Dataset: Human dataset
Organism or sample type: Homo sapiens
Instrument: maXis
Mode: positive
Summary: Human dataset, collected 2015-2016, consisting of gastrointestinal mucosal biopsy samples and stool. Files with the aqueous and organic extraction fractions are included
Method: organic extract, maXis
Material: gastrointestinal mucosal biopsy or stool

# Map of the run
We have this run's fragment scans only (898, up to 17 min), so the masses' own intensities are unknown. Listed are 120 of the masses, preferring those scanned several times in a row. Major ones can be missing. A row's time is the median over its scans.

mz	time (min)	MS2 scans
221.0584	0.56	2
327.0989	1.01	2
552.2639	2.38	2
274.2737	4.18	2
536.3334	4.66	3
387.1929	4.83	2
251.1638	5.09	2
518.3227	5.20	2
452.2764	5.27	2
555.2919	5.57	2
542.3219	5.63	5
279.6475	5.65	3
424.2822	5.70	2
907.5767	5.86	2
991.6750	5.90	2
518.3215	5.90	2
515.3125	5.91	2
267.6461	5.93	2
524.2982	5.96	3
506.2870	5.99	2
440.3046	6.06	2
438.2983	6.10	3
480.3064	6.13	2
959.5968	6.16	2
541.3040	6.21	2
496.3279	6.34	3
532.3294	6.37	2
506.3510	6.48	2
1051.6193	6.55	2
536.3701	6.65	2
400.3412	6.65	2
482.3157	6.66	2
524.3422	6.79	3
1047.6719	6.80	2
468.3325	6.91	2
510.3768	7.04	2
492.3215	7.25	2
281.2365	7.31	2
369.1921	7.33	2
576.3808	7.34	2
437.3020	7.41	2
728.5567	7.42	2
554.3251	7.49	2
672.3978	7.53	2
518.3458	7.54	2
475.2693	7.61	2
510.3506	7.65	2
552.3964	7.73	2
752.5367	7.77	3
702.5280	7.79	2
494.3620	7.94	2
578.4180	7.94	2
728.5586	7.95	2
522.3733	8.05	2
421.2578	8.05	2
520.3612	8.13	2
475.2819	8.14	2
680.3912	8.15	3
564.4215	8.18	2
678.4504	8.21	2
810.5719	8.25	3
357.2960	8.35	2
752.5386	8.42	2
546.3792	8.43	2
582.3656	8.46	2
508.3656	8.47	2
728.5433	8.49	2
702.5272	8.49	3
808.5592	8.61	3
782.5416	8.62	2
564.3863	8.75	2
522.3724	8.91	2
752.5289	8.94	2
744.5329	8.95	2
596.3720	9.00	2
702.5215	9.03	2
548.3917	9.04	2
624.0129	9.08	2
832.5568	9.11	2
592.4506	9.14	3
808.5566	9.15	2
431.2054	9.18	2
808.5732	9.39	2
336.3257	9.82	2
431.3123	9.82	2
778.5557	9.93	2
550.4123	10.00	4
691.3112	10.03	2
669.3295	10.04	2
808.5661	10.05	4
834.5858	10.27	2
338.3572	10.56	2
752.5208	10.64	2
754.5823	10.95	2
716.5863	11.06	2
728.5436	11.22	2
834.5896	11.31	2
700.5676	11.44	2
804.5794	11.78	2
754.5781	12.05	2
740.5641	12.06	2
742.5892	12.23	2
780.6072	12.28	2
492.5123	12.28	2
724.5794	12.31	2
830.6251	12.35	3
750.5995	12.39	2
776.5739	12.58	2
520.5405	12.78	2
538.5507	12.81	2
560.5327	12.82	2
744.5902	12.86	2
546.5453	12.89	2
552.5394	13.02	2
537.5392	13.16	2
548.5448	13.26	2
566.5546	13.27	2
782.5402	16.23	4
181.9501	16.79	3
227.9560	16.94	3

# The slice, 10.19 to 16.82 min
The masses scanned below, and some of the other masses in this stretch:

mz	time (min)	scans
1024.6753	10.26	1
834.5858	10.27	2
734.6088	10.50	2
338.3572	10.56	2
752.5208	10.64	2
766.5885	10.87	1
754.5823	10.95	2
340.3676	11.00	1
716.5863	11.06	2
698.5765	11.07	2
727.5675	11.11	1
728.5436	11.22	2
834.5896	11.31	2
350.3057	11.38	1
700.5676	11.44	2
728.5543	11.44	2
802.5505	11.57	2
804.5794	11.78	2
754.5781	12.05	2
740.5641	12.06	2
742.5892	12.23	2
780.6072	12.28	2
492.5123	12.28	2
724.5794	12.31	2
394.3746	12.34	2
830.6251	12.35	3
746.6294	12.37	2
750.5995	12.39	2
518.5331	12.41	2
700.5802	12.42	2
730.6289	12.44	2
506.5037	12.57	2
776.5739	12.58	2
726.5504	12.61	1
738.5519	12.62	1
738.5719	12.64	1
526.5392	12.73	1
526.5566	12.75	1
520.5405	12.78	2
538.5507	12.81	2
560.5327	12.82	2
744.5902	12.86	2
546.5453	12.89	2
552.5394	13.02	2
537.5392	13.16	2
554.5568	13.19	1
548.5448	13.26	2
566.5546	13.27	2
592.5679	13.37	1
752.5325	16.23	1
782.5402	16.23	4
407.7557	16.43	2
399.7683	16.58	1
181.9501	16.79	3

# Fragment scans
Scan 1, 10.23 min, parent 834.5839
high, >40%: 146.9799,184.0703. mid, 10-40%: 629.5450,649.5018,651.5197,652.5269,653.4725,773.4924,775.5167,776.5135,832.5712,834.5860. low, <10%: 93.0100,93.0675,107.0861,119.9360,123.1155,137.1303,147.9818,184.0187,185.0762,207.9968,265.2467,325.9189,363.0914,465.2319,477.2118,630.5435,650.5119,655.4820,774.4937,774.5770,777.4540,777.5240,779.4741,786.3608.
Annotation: Tentative composition C44H85NO11P+. A better scan would help confirm this.
Peak formulas, by exact mass: m/z 107.0861 C8H11+; m/z 123.1155 C9H15+; m/z 146.9799 C3HNO6+•; m/z 629.5450 C41H73O4+; m/z 630.5435 C40H72NO4+; m/z 649.5018 C39H69O7+; m/z 655.4820 C41H68O4P+; m/z 776.5135 C41H77O11P+•; m/z 834.5860 C44H85NO11P+ precursor

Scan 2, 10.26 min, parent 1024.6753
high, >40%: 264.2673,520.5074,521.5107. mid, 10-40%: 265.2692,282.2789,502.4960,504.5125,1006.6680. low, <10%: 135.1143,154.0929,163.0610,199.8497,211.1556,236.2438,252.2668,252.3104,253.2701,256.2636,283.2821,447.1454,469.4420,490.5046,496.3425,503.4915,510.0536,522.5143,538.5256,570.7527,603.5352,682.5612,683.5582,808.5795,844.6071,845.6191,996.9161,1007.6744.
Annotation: Ion formula C52H98NO18+; adduct and structure open. Much of the strong signal is not assigned to this ion.

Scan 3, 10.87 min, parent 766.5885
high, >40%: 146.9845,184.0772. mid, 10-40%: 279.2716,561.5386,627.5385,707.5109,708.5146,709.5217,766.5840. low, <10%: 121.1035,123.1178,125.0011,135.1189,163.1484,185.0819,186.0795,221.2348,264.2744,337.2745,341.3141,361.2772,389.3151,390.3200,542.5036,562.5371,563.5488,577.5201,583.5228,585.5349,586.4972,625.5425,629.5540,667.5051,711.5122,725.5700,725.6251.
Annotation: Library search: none. No confident formula. Losses from the precursor: C3H9N to 707.5109. By mass alone: 163.1484 C12H19+.

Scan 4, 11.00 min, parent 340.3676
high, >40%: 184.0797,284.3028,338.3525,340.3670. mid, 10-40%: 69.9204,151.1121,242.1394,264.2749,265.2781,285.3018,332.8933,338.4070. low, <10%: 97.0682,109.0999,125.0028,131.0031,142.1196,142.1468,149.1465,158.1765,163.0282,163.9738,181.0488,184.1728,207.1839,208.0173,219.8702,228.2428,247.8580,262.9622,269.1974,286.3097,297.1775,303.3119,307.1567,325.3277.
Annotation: Tentative composition C21H46N3+.

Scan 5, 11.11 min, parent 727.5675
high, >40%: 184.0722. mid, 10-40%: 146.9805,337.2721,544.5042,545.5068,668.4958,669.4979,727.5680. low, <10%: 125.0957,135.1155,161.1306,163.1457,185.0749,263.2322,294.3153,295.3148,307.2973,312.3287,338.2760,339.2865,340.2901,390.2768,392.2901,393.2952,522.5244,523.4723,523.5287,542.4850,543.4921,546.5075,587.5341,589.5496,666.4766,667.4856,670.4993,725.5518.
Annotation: Ion formula C39H81N2NaO6P+; adduct and structure open.
Peak formulas, by exact mass: m/z 522.5244 C34H68NO2+; m/z 668.4958 C36H72NNaO6P+ (loss of C3H9N); m/z 727.5680 C39H81N2NaO6P+ precursor

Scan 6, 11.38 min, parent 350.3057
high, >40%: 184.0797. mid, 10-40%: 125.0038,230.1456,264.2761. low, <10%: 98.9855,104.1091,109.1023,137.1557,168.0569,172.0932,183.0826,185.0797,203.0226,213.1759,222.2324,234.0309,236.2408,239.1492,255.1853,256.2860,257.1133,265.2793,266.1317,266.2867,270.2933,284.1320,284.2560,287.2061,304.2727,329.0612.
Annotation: Tentative composition C22H40NO2+. Much of the strong signal is not assigned to this ion.

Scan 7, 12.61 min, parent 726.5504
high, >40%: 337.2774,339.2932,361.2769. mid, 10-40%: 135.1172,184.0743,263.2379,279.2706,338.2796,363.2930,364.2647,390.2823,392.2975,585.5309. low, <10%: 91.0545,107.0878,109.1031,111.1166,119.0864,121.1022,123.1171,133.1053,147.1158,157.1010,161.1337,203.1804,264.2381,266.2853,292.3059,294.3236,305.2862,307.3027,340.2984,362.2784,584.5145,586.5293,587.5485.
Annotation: Tentative composition C41H76NO9+. A better scan would help confirm this.
Peak formulas, by exact mass: m/z 91.0545 C7H7+; m/z 111.1166 C8H15+; m/z 123.1171 C9H15+; m/z 135.1172 C10H15+; m/z 147.1158 C11H15+; m/z 157.1010 C12H13+; m/z 337.2774 C24H35N+•; m/z 361.2769 C26H35N+•; m/z 363.2930 C26H37N+•; m/z 390.2823 C20H40NO6+; m/z 392.2975 C20H42NO6+

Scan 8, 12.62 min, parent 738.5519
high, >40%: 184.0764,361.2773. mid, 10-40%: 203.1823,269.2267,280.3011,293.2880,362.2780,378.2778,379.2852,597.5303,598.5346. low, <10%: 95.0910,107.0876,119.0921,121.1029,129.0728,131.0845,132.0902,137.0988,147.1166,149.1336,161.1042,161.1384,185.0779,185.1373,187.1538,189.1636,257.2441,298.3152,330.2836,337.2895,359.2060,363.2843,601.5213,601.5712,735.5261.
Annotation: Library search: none. No confident formula. Losses from the precursor: C2H8NO4P to 597.5303. By mass alone: 161.1384 C6H17N4O+, 147.1166 C11H15+, 131.0845 C10H11+.

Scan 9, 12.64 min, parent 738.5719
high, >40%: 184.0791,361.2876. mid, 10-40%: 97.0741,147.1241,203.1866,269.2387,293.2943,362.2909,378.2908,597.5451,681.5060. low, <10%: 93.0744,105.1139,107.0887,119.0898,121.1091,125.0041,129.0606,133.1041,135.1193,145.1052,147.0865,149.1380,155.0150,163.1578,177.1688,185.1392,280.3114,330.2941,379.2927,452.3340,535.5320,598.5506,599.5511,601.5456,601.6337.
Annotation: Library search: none. No confident formula. By mass alone: 149.1380 C5H17N4O+, 147.1241 C5H15N4O+, 105.1139 C3H13N4+.

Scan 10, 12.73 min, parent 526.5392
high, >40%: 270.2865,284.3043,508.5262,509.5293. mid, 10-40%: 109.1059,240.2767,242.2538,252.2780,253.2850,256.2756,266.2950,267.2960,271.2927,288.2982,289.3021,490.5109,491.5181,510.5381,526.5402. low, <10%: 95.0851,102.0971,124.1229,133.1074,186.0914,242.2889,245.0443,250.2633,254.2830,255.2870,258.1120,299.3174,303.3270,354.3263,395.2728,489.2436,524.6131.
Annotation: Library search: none. No confident formula. Losses from the precursor: H2O to 508.5262. By mass alone: 95.0851 C7H11+.

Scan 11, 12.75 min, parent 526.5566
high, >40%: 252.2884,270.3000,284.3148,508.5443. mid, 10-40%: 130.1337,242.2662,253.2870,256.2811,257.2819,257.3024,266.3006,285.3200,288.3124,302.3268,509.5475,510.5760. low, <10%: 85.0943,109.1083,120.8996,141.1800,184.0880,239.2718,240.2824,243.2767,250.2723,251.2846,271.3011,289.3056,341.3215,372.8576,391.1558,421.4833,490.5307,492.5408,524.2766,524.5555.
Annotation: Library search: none. No confident formula. Losses from the precursor: H2O to 508.5443. By mass alone: 130.1337 C6H16N3+.

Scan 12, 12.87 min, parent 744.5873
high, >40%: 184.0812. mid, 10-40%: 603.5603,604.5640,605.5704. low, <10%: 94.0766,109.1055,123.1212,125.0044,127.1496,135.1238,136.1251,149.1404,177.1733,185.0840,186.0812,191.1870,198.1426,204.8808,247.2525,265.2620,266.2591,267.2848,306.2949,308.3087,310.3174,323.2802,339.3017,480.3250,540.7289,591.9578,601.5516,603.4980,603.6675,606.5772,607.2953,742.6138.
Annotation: Tentative composition C42H83NO7P+. A better scan would help confirm this.

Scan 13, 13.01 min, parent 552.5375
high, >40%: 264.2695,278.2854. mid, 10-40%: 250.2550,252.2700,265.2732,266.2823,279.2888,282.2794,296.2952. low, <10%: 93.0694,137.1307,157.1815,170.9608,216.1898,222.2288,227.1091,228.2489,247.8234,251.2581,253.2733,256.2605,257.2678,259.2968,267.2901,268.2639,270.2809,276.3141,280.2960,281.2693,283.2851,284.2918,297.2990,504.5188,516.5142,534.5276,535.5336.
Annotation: Lipid: Cer 35:1;O2 (C35H69NO3, [M+H]+). Only the total of carbons and double bonds is known.
Peak formulas, by exact mass: m/z 266.2823 C18H36N+; m/z 282.2794 C18H36NO+; m/z 296.2952 C19H38NO+

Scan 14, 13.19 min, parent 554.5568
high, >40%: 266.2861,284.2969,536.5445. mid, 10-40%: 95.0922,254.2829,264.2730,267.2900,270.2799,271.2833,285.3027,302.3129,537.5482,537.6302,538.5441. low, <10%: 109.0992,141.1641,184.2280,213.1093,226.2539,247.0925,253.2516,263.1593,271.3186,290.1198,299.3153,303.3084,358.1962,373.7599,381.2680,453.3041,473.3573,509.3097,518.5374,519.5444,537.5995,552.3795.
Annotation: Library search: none. No confident formula. Losses from the precursor: H2O to 536.5445. By mass alone: 141.1641 C10H21+.

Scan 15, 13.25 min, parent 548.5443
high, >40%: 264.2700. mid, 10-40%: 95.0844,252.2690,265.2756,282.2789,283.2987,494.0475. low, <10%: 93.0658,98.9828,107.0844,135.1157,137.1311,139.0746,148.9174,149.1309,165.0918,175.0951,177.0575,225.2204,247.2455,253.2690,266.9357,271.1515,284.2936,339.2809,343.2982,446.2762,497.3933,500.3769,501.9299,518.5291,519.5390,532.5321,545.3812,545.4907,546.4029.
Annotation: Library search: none. No confident formula. By mass alone: 135.1157 C10H15+, 107.0844 C8H11+.

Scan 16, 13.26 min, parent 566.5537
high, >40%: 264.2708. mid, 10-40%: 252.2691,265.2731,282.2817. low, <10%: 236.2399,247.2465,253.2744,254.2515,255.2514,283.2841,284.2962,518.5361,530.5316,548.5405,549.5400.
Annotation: Tentative composition C36H72NO3+. A better scan would help confirm this.

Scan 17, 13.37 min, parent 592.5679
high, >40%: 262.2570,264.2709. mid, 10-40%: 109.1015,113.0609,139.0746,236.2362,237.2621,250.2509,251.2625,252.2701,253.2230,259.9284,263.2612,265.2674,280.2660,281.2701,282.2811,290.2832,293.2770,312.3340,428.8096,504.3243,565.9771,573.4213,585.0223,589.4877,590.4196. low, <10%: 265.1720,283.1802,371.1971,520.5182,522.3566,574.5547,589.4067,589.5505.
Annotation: Tentative composition C38H74NO3+.

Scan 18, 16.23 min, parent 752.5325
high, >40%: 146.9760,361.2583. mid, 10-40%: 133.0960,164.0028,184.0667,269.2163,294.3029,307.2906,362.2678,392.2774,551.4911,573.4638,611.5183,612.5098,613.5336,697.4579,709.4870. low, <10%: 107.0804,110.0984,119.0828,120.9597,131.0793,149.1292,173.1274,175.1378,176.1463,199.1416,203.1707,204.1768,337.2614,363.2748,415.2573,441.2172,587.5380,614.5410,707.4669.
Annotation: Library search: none. No confident formula. By mass alone: 133.0960 C5H13N2O2+, 107.0804 C3H11N2O2+.

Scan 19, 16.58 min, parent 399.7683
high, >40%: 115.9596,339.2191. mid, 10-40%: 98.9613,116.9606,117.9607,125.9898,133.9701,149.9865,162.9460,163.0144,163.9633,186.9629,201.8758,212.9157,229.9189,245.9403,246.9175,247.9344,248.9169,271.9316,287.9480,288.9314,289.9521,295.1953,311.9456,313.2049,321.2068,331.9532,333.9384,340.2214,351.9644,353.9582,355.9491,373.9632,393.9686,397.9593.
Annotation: Reads as inorganic or metal-containing ion. A better scan would help confirm this.

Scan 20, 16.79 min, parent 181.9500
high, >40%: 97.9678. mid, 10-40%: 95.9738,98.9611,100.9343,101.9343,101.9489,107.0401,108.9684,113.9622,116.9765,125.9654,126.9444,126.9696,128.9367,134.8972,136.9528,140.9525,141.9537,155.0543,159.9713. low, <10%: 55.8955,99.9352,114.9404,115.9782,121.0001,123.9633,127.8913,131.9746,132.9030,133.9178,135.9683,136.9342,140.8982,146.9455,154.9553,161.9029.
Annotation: Reads as inorganic or metal-containing ion. A better scan would help confirm this.

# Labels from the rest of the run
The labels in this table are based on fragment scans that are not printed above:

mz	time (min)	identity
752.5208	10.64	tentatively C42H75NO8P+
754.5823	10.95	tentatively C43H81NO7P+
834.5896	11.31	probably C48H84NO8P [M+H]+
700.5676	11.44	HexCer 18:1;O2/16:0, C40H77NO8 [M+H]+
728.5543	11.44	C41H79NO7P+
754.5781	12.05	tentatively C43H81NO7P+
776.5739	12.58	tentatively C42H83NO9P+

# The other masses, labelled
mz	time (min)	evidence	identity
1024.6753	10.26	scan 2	probably C52H98NO18+ (the spectrum may be mixed)
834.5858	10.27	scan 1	tentatively C44H85NO11P+
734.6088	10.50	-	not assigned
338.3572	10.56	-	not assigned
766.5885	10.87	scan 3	not assigned
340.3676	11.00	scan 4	tentatively C21H46N3+
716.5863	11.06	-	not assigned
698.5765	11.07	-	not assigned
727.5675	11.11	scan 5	C39H81N2NaO6P+
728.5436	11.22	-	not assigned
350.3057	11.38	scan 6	tentatively C22H40NO2+ (the spectrum may be mixed)
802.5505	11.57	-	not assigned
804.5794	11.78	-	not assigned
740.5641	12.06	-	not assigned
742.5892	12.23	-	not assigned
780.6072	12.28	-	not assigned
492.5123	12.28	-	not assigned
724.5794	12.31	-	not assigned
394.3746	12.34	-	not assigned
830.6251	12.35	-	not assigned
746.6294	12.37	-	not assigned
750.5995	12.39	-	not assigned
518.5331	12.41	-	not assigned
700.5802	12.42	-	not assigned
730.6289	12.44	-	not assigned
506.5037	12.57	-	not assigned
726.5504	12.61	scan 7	tentatively C41H76NO9+
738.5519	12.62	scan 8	not assigned
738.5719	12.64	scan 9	not assigned
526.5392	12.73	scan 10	not assigned
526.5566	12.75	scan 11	not assigned
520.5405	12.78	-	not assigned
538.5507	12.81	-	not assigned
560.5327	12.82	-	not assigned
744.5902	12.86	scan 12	tentatively C42H83NO7P+
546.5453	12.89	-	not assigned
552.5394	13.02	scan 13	Cer 35:1;O2, C35H69NO3 [M+H]+
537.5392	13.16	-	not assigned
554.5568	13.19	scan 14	not assigned
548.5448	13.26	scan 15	not assigned
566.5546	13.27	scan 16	tentatively C36H72NO3+
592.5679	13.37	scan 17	tentatively C38H74NO3+
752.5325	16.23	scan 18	not assigned
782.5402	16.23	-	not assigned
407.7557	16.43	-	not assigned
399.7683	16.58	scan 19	probably an inorganic or metal-containing ion
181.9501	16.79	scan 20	probably an inorganic or metal-containing ion